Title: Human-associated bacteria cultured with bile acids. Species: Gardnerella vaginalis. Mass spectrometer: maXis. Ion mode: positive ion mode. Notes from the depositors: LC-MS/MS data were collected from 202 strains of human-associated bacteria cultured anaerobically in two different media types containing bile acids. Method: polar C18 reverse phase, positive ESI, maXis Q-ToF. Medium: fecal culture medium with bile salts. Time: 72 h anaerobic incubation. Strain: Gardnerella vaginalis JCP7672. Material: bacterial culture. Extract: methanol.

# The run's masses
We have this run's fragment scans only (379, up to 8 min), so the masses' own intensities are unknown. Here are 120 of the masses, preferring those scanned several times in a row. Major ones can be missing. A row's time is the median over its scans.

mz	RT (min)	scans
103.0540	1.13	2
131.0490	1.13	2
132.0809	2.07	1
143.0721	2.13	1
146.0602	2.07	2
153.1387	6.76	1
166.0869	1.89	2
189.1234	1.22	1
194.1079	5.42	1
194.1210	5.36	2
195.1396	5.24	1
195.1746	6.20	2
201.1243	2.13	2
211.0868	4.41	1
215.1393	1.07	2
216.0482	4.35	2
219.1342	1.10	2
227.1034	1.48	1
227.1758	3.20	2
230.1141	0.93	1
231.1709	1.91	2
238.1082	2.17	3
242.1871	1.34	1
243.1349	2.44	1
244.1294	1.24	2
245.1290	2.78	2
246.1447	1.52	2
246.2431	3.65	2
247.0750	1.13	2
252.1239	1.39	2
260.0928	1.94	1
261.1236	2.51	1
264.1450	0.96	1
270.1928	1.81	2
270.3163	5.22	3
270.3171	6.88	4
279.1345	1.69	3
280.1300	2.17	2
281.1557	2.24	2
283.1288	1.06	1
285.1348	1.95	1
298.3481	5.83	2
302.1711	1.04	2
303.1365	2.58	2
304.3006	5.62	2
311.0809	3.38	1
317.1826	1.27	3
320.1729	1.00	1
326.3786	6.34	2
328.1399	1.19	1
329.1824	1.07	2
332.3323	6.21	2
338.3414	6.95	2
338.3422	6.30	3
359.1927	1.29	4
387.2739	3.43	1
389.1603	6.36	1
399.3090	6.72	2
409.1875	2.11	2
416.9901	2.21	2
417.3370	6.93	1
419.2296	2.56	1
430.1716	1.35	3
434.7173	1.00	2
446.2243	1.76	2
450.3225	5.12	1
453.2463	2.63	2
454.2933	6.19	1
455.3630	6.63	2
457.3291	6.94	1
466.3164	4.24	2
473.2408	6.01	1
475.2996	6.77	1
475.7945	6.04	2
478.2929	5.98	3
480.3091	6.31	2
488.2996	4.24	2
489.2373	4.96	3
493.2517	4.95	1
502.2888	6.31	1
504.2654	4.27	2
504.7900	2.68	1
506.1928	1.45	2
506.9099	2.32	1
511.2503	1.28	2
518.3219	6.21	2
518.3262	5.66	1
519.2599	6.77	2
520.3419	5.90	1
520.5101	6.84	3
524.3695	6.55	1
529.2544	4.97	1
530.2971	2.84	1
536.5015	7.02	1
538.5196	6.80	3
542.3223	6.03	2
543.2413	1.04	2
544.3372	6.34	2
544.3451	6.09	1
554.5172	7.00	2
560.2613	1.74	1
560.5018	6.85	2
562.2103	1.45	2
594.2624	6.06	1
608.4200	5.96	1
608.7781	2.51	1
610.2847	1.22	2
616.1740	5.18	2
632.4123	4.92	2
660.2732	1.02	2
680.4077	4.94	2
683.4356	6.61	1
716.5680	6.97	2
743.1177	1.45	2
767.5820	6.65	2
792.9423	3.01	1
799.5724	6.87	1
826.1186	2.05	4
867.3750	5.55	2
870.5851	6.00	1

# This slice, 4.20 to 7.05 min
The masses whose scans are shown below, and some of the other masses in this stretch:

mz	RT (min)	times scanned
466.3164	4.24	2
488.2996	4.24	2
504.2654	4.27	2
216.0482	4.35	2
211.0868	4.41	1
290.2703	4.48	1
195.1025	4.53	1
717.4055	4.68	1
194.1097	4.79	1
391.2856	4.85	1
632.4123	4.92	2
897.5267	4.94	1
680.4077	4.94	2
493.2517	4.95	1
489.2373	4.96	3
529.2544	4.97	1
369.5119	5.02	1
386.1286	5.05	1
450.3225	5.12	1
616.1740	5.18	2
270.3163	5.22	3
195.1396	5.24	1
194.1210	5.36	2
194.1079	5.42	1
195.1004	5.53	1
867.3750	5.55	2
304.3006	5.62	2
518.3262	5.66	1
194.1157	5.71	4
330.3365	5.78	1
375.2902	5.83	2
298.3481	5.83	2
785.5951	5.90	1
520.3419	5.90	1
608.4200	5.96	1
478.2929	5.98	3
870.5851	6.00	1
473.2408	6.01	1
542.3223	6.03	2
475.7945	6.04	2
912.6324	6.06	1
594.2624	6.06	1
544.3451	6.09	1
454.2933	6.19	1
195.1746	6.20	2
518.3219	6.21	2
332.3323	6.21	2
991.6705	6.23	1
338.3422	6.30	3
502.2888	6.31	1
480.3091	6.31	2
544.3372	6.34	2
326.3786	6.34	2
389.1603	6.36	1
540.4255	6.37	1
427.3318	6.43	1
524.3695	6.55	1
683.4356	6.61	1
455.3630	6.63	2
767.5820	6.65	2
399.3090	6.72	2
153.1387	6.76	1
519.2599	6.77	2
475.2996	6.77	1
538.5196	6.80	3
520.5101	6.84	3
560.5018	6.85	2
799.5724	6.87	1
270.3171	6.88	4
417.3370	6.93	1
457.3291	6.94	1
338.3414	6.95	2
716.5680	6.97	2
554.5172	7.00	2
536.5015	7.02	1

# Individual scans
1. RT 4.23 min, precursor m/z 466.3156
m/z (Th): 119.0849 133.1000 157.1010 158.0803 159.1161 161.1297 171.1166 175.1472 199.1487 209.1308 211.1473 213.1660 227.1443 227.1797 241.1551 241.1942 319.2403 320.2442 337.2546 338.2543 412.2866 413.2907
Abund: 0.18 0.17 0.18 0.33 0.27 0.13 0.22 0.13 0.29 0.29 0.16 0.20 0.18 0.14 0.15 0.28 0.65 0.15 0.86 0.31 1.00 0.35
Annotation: C26H43NO6, [M+H]+: glycocholic acid or an isomer (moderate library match). CC(CCC(O)=NCC(=O)O)C1CCC2C3C(O)CC4CC(O)CCC4(C)C3CC(O)C12C The isomer glycohyocholic acid (CC(CCC(=O)NCC(=O)O)C1CCC2C3C(O)C(O)C4CC(O)CCC4(C)C3CCC12C) fits about as well. Class: Steroids and steroid derivatives.
Peak formulas, by exact mass: 412.2866 C26H38NO3+ | 338.2543 C16H36NO6+ | 319.2403 C24H31+ | 241.1942 C18H25+ | 227.1797 C17H23+ | 227.1443 C16H19O+ | 211.1473 C16H19+ | 199.1487 C15H19+ | 171.1166 C13H15+ | 159.1161 C12H15+ | 158.0803 C7H12NO3+ | 157.1010 C12H13+ | 119.0849 C9H11+

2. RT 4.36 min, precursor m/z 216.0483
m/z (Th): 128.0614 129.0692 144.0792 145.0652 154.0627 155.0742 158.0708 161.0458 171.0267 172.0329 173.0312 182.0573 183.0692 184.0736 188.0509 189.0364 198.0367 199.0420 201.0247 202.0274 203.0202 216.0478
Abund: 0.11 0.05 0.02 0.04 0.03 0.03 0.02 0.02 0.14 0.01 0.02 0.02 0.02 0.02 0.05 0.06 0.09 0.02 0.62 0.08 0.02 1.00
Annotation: C12H10NOS+; most likely C12H9NOS as [M+H]+. No structure assigned. Estimated probability 0.98.
Peak formulas, by exact mass: 216.0478 C12H10NOS+ precursor | 201.0247 C11H7NOS+• | 198.0367 C12H8NS+ | 189.0364 C11H9OS+ | 171.0267 C11H7S+ | 145.0652 C10H9O+ | 129.0692 C10H9+ | 128.0614 C10H8+•

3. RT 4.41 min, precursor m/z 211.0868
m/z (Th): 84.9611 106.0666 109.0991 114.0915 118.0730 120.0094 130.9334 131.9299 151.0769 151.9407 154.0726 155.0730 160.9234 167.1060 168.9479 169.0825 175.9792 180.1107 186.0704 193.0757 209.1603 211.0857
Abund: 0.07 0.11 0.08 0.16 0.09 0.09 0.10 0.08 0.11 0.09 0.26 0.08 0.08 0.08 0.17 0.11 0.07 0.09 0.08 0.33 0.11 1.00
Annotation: C13H11N2O+; most likely C13H10N2O as [M+H]+. No structure assigned.

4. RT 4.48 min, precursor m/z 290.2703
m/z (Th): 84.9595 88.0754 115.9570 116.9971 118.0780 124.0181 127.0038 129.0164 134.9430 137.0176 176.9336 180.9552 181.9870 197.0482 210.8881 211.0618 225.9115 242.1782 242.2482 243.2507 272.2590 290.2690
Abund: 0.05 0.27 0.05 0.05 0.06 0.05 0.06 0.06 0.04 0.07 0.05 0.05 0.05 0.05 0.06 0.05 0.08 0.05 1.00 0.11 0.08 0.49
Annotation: The ion is C16H36NO3+. A better scan would help confirm this. Estimated probability 0.94.
Peak formulas, by exact mass: 290.2690 C16H36NO3+ precursor | 272.2590 C16H34NO2+ | 242.2482 C15H32NO+ | 88.0754 C4H10NO+

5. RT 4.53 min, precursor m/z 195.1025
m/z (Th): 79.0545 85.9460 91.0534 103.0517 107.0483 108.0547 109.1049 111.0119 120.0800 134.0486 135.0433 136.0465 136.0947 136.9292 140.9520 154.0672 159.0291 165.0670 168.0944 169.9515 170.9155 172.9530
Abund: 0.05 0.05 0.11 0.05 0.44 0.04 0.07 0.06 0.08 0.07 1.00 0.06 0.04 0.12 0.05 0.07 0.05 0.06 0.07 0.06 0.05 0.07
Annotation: C11H15O3+; most likely C11H14O3 as [M+H]+. No structure assigned. A better scan would help confirm this. Estimated probability 0.72.
Peak formulas, by exact mass: 135.0433 C8H7O2+ | 107.0483 C7H7O+ | 91.0534 C7H7+ | 79.0545 C6H7+

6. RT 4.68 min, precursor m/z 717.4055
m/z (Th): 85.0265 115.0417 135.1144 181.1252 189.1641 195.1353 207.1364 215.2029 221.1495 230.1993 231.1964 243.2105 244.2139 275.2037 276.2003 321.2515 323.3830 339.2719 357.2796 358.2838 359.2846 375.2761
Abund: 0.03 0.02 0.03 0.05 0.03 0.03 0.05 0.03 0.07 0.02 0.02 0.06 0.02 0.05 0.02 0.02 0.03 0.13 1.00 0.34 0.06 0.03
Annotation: The ion is C36H61O14+. A better scan would help confirm this. Estimated probability 0.96.
Peak formulas, by exact mass: 357.2796 C24H37O2+ | 243.2105 C18H27+

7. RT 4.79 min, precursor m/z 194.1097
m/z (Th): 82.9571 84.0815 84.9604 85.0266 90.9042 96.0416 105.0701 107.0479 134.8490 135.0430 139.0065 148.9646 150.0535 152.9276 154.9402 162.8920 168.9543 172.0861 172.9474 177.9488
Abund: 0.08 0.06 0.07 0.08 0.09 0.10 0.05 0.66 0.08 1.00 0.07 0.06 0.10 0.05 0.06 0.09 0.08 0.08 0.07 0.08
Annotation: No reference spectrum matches. No formula scored well.

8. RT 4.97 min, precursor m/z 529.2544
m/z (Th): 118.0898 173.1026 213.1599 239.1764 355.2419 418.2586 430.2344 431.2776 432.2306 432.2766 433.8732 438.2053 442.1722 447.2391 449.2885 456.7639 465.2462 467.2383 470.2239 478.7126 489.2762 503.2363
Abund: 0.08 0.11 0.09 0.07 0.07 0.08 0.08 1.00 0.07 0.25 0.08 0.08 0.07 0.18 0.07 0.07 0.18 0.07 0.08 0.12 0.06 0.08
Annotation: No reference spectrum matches. No formula scored well. Neutral losses: H3PO4 to 431.2776. Small ions: 173.1026 C6H13N4O2+.

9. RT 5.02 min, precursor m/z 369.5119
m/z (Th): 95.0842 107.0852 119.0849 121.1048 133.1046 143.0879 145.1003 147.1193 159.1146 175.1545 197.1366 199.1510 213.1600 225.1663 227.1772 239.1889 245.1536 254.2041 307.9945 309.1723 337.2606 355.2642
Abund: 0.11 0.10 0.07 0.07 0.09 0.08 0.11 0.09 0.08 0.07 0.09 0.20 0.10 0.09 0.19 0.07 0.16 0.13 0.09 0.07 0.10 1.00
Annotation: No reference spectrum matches. No formula scored well. Small ions: 145.1003 C11H13+, 119.0849 C9H11+, 107.0852 C8H11+.

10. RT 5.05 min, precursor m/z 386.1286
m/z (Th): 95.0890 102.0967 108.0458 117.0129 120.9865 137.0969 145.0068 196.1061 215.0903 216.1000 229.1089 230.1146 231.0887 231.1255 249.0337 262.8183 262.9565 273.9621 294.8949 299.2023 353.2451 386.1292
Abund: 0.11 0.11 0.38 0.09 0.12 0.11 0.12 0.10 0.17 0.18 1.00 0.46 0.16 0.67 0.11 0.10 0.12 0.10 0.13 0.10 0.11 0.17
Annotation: The ion is C18H20N5O3S+. Estimated probability 0.94.
Peak formulas, by exact mass: 386.1292 C18H20N5O3S+ precursor | 249.0337 C11H9N2O3S+ | 231.1255 C14H17NO2+• | 229.1089 C12H13N4O+ | 216.1000 C11H12N4O+• | 145.0068 C4H5N2O2S+ | 137.0969 C9H13O+

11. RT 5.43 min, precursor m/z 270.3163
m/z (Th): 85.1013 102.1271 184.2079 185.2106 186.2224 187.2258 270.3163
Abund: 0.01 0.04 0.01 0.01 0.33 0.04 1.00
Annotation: The ion is C18H40N+. Estimated probability 1.00. Class: Organonitrogen compounds.
Peak formulas, by exact mass: 270.3163 C18H40N+ precursor | 186.2224 C12H28N+ | 102.1271 C6H16N+

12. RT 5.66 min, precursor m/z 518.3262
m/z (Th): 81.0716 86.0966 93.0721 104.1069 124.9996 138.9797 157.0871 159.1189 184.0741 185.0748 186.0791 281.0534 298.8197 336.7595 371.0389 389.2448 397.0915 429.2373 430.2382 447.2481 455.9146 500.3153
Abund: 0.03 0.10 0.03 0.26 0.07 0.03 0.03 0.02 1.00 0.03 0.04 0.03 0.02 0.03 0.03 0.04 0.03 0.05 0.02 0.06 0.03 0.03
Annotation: LPC 18:3, C26H48NO7P, [M+H]+; lysophosphatidylcholine by its class-specific fragments.
Peak formulas, by exact mass: 447.2481 C22H40O7P+ | 184.0741 C5H15NO4P+ | 124.9996 C2H6O4P+ | 104.1069 C5H14NO+ | 86.0966 C5H12N+

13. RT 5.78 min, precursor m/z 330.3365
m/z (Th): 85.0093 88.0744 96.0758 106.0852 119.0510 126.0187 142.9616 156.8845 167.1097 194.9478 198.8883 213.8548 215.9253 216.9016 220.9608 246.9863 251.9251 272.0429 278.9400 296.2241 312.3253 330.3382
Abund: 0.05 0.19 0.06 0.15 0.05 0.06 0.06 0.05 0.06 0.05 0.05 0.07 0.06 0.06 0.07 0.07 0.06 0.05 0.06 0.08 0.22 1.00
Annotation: The ion is C20H44NO2+.

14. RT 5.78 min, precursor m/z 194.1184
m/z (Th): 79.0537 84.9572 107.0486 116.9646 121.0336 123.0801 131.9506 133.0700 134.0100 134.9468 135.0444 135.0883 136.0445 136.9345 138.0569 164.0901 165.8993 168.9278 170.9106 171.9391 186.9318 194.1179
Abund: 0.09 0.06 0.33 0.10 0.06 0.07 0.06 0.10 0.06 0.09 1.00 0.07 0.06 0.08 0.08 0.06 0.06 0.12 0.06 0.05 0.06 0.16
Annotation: The ion is C11H16NO2+. Estimated probability 0.96.
Peak formulas, by exact mass: 194.1179 C11H16NO2+ precursor | 135.0444 C8H7O2+ | 123.0801 C8H11O+ | 107.0486 C7H7O+ | 79.0537 C6H7+

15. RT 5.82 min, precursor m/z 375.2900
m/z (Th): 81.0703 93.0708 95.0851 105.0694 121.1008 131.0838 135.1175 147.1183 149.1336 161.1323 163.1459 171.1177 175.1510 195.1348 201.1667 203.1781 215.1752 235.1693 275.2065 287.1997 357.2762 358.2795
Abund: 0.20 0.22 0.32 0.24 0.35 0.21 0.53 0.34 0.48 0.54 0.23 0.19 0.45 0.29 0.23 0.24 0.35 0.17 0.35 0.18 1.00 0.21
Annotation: The ion is C24H39O3+.

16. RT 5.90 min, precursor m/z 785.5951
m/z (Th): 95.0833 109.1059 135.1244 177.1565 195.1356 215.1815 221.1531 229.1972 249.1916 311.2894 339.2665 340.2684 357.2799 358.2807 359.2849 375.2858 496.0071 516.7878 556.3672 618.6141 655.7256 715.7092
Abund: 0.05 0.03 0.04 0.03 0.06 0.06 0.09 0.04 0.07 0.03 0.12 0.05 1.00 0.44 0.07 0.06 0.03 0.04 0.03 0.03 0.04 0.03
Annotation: The ion is C48H81O8+. A better scan would help confirm this. Estimated probability 0.96.
Peak formulas, by exact mass: 357.2799 C24H37O2+ | 339.2665 C24H35O+ | 221.1531 C14H21O2+

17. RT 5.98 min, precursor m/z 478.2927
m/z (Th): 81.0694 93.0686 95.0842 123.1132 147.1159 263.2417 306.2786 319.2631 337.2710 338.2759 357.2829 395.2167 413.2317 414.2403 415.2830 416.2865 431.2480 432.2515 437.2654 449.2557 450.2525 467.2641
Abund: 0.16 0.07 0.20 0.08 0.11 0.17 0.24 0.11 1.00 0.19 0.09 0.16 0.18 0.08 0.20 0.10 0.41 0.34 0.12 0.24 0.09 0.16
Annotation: [M+H]+ of LPE 18:2, C23H44NO7P (rule-based lipid annotation). The chain is known only by its carbons and double bonds.
Peak formulas, by exact mass: 437.2654 C21H42O7P+ | 432.2515 C21H39NO6P+ | 414.2403 C21H37NO5P+ | 413.2317 C21H36NO5P+• | 319.2631 C21H35O2+ | 306.2786 C20H36NO+ | 147.1159 C11H15+ | 81.0694 C6H9+

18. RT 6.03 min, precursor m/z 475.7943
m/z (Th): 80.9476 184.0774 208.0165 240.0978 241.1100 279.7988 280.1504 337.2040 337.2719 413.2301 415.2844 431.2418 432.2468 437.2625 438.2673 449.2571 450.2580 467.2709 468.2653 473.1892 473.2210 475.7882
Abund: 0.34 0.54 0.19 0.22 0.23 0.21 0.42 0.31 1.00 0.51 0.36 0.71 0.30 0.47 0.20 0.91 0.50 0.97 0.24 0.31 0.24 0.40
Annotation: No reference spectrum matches. No formula scored well.

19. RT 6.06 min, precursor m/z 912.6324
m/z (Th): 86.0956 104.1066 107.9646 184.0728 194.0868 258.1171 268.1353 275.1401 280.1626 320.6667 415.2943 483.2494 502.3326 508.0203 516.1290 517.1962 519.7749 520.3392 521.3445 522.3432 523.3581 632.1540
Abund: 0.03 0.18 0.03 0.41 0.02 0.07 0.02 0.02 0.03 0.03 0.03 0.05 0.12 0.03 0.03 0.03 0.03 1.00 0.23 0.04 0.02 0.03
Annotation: Tentative composition C50H91NO11P+. A better scan would help confirm this. Estimated probability 0.73.
Peak formulas, by exact mass: 520.3392 C26H51NO7P+ | 483.2494 C25H40O7P+ | 184.0728 C5H15NO4P+ | 104.1066 C5H14NO+

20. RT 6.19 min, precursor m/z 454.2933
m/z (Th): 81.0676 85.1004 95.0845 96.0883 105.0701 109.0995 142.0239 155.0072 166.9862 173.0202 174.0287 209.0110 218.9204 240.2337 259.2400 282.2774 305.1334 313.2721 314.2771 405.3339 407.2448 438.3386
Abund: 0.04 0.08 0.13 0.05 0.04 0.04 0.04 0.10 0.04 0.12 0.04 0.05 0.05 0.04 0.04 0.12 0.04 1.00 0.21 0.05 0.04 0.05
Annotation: LPE 16:0, C21H44NO7P, [M+H]+; lysophosphatidylethanolamine by its class-specific fragments.
Peak formulas, by exact mass: 313.2721 C19H37O3+ | 282.2774 C18H36NO+ | 173.0202 C3H10O6P+ | 95.0845 C7H11+ | 85.1004 C6H13+

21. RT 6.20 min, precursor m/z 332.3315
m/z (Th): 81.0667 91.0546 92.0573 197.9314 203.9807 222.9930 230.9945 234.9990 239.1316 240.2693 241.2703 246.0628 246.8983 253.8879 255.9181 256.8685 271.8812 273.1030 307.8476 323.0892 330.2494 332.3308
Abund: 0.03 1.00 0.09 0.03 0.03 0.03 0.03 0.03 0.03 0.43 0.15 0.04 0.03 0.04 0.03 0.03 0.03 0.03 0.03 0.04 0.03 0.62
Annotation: Tentatively Benzyl-dimethyl-tetradecylammonium, CCCCCCCCCCCCCC[N+](C)(C)Cc1ccccc1 or a related isomer (C23H42N, [M]+). Estimated probability 0.59. Class: Benzene and substituted derivatives. A better scan would help confirm this.
Peak formulas, by exact mass: 332.3308 C23H42N+ precursor | 240.2693 C16H34N+ | 91.0546 C7H7+

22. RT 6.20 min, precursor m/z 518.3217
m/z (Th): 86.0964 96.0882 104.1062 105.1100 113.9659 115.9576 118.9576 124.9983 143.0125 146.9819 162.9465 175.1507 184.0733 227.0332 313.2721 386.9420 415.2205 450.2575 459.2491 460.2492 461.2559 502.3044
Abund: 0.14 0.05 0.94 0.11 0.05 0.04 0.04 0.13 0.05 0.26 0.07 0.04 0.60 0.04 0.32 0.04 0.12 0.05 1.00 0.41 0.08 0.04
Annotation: [M+Na]+ of C24H50NO7P. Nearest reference: LPC 16:0; the fit is partial. The spectrum gives chain length, not branching or attachment site.
Peak formulas, by exact mass: 459.2491 C21H41NaO7P+ | 415.2205 C19H37NaO6P+ | 313.2721 C19H37O3+ | 146.9819 C2H5NaO4P+ | 104.1062 C5H14NO+ | 86.0964 C5H12N+

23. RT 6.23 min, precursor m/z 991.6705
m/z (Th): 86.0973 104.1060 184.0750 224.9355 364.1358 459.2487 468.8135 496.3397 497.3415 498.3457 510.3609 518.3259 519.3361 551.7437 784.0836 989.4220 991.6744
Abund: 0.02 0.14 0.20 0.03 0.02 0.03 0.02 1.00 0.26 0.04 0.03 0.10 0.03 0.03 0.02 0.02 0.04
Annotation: Appears at about the same time as scan 22, and together they fit one molecule, C24H50NO7P, as [M+Na]+ there and [2M+H]+ here. The ion is then C48H101N2O14P2+.
Peak formulas, by exact mass: 991.6744 C48H101N2O14P2+ precursor | 184.0750 C12H10NO+ | 104.1060 C5H14NO+

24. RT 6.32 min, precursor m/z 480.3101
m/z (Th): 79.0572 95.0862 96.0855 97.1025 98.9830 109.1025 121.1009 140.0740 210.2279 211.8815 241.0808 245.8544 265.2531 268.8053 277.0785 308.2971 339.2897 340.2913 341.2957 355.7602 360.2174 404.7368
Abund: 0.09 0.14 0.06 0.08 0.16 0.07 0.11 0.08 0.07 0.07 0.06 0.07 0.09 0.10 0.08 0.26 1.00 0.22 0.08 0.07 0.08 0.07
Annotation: Lipid: LPE 18:1 (C23H46NO7P, [M+H]+).
Peak formulas, by exact mass: 339.2897 C21H39O3+ | 265.2531 C18H33O+ | 121.1009 C9H13+ | 95.0862 C7H11+

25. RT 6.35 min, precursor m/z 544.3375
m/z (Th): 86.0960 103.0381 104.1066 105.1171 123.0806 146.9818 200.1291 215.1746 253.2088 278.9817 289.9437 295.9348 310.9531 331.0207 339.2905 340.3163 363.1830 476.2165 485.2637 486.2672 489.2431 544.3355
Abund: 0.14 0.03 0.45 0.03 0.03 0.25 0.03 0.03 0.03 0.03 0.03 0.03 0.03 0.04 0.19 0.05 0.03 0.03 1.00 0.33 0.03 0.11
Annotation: C26H52NNaO7P+; most likely C26H52NO7P as [M+Na]+. No structure assigned. Estimated probability 0.92.
Peak formulas, by exact mass: 544.3355 C26H52NNaO7P+ precursor | 485.2637 C23H43NaO7P+ | 339.2905 C21H39O3+ | 146.9818 C2H5NaO4P+ | 104.1066 C5H14NO+ | 86.0960 C5H12N+

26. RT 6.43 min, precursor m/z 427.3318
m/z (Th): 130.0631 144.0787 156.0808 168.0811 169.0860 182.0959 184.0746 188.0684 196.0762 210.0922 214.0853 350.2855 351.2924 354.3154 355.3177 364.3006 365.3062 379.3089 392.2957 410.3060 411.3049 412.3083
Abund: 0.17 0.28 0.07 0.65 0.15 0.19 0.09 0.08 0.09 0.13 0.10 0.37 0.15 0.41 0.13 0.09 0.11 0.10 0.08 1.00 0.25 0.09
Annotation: The ion is C27H43N2O2+. Estimated probability 0.95.
Peak formulas, by exact mass: 410.3060 C27H40NO2+ | 392.2957 C27H38NO+ | 379.3089 C26H39N2+ | 365.3062 C26H39N+• | 364.3006 C26H38N+ | 354.3154 C25H40N+ | 351.2924 C25H37N+• | 350.2855 C25H36N+ | 214.0853 C13H12NO2+ | 210.0922 C14H12NO+ | 196.0762 C13H10NO+ | 184.0746 C12H10NO+ | 182.0959 C13H12N+ | 168.0811 C12H10N+ | 156.0808 C11H10N+

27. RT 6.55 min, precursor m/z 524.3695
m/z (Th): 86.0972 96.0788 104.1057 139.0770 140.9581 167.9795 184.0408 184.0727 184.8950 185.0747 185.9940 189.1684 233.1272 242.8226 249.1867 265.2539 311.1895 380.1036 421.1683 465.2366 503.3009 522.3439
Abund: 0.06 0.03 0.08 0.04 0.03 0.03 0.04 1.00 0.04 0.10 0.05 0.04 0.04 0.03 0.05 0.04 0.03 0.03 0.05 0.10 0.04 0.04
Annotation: LPC 18:0, C26H54NO7P, [M+H]+; lysophosphatidylcholine by its class-specific fragments.
Peak formulas, by exact mass: 265.2539 C18H33O+ | 184.0727 C5H15NO4P+ | 86.0972 C5H12N+

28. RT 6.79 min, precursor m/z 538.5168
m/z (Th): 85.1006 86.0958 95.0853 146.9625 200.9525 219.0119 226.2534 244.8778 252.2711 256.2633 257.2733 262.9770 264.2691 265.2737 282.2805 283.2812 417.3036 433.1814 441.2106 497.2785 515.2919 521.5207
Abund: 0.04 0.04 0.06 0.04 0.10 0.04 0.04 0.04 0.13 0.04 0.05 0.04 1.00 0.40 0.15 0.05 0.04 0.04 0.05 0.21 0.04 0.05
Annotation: Lipid: Cer 18:1;O2/16:0 (C34H67NO3, [M+H]+).
Peak formulas, by exact mass: 282.2805 C18H36NO+ | 264.2691 C18H34N+ | 256.2633 C16H34NO+ | 95.0853 C7H11+

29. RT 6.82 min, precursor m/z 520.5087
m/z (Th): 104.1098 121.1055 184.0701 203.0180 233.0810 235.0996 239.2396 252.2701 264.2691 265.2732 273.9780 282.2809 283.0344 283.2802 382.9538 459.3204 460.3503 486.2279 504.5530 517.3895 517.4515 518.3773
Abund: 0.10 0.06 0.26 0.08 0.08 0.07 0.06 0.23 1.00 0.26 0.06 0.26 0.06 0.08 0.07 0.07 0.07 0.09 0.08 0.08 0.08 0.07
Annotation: Appears at about the same time as scan 28, and the two masses fit one molecule, C34H67NO3, as [M+H]+ there and [M+H-H2O]+ here. Fragments are those of a ceramide. Mass fits Cer 18:1;O2/16:0, C34H67NO3, as [M+H-H2O]+.
Peak formulas, by exact mass: 264.2691 C18H34N+

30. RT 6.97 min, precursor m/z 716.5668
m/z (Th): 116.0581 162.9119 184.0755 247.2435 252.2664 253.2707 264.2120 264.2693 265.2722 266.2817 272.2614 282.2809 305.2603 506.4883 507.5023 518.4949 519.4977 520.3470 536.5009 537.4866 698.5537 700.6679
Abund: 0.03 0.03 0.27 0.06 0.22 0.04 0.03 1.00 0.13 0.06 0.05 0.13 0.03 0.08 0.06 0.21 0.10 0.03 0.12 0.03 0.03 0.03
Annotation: C40H78NO9+; most likely C40H77NO9 as [M+H]+. No structure assigned. Estimated probability 0.96. Class: Sphingolipids.
Peak formulas, by exact mass: 536.5009 C34H66NO3+ | 518.4949 C34H64NO2+ | 264.2693 C18H34N+ | 247.2435 C18H31+ | 184.0755 C12H10NO+

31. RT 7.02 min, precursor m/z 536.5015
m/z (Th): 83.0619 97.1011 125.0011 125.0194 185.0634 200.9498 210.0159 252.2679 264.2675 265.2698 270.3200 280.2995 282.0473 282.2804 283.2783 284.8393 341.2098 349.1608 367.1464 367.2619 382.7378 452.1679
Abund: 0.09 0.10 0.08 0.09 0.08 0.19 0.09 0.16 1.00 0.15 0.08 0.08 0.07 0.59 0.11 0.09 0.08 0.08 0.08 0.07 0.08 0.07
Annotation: Fragments are those of a ceramide. Mass fits Cer 18:1;O2/16:1, C34H65NO3, as [M+H]+.
Peak formulas, by exact mass: 282.2804 C18H36NO+ | 280.2995 C19H38N+ | 264.2675 C18H34N+ | 252.2679 C17H34N+ | 97.1011 C7H13+

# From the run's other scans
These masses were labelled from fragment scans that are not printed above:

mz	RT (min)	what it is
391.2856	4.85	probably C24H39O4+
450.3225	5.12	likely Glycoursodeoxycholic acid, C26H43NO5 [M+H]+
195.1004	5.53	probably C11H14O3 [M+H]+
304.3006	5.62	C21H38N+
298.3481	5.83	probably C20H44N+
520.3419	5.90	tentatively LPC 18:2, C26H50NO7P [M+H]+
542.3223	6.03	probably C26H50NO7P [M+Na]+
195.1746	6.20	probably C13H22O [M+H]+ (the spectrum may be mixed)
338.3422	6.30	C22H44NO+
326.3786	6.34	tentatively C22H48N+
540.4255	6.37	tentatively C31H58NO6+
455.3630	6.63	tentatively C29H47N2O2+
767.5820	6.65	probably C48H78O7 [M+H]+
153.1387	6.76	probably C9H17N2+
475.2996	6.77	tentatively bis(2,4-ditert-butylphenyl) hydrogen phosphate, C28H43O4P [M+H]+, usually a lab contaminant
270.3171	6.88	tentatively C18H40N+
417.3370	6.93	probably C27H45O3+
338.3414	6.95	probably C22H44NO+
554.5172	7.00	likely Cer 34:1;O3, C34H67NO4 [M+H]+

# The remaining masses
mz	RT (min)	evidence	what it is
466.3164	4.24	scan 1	tentatively glycocholic acid or an isomer, C26H43NO6 [M+H]+
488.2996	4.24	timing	probably [M+Na]+ of the molecule that gives 466.3164 (tentatively glycocholic acid or an isomer)
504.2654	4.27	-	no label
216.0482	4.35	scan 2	probably C12H9NOS [M+H]+
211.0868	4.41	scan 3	probably C13H10N2O [M+H]+
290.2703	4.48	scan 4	probably C16H36NO3+
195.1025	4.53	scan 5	probably C11H14O3 [M+H]+
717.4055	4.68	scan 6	probably C36H61O14+
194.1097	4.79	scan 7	no label
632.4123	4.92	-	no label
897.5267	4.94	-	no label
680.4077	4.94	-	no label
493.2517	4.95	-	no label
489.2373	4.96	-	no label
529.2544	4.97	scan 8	no label
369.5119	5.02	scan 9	no label
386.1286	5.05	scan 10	C18H20N5O3S+
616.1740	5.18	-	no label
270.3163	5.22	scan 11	C18H40N+
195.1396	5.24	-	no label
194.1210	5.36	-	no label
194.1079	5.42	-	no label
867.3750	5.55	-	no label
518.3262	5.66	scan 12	LPC 18:3, C26H48NO7P [M+H]+
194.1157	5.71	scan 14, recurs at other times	C11H16NO2+ (perhaps background, or a peak's tail)
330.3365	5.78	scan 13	probably C20H44NO2+
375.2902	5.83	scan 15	probably C24H39O3+
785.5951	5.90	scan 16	probably C48H81O8+
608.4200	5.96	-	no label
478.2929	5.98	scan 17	LPE 18:2, C23H44NO7P [M+H]+
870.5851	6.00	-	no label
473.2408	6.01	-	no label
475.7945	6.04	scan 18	no label
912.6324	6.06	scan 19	tentatively C50H91NO11P+
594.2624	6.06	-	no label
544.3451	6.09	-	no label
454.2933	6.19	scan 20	LPE 16:0, C21H44NO7P [M+H]+
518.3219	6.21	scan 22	tentatively LPC 16:0 or an isomer, C24H50NO7P [M+Na]+
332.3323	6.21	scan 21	tentatively Benzyl-dimethyl-tetradecylammonium or an isomer, C23H42N [M]+, usually a lab contaminant
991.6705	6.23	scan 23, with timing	probably [2M+H]+ of the molecule that gives 518.3219 (tentatively LPC 16:0 or an isomer)
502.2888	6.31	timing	probably [M+Na]+ of the molecule that gives 480.3091 (LPE 18:1)
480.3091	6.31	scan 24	LPE 18:1, C23H46NO7P [M+H]+
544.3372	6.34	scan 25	probably C26H52NO7P [M+Na]+
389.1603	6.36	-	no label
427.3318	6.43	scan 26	C27H43N2O2+
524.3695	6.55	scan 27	LPC 18:0, C26H54NO7P [M+H]+
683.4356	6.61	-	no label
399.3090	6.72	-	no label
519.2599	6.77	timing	probably [M+2Na-H]+ of the molecule that gives 475.2996 (C28H43O4P), usually a lab contaminant
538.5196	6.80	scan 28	Cer 18:1;O2/16:0, C34H67NO3 [M+H]+
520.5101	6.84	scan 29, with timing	probably [M+H-H2O]+ of the molecule that gives 538.5196 (Cer 18:1;O2/16:0)
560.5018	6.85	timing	probably [M+Na]+ of the molecule that gives 538.5196 (Cer 18:1;O2/16:0)
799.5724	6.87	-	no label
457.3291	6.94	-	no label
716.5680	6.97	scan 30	probably C40H77NO9 [M+H]+
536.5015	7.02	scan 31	Cer 18:1;O2/16:1, C34H65NO3 [M+H]+

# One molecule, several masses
- At 4.24 min, 2 masses probably come from one molecule, tentatively glycocholic acid or an isomer (C26H43NO6): 466.3164 [M+H]+ and 488.2996 [M+Na]+.
- At 6.21 min, 2 masses probably come from one molecule, tentatively LPC 16:0 or an isomer (C24H50NO7P): 518.3219 [M+Na]+ and 991.6705 [2M+H]+.
- At 6.31 min, 2 masses probably come from one molecule, LPE 18:1 (C23H46NO7P): 480.3091 [M+H]+ and 502.2888 [M+Na]+.
- At 6.77 min, 2 masses probably come from one molecule, tentatively bis(2,4-ditert-butylphenyl) hydrogen phosphate (C28H43O4P), usually a lab contaminant: 475.2996 [M+H]+ and 519.2599 [M+2Na-H]+.
- At 6.80 min, 3 masses probably come from one molecule, Cer 18:1;O2/16:0 (C34H67NO3): 538.5196 [M+H]+, 560.5018 [M+Na]+ and 520.5101 [M+H-H2O]+.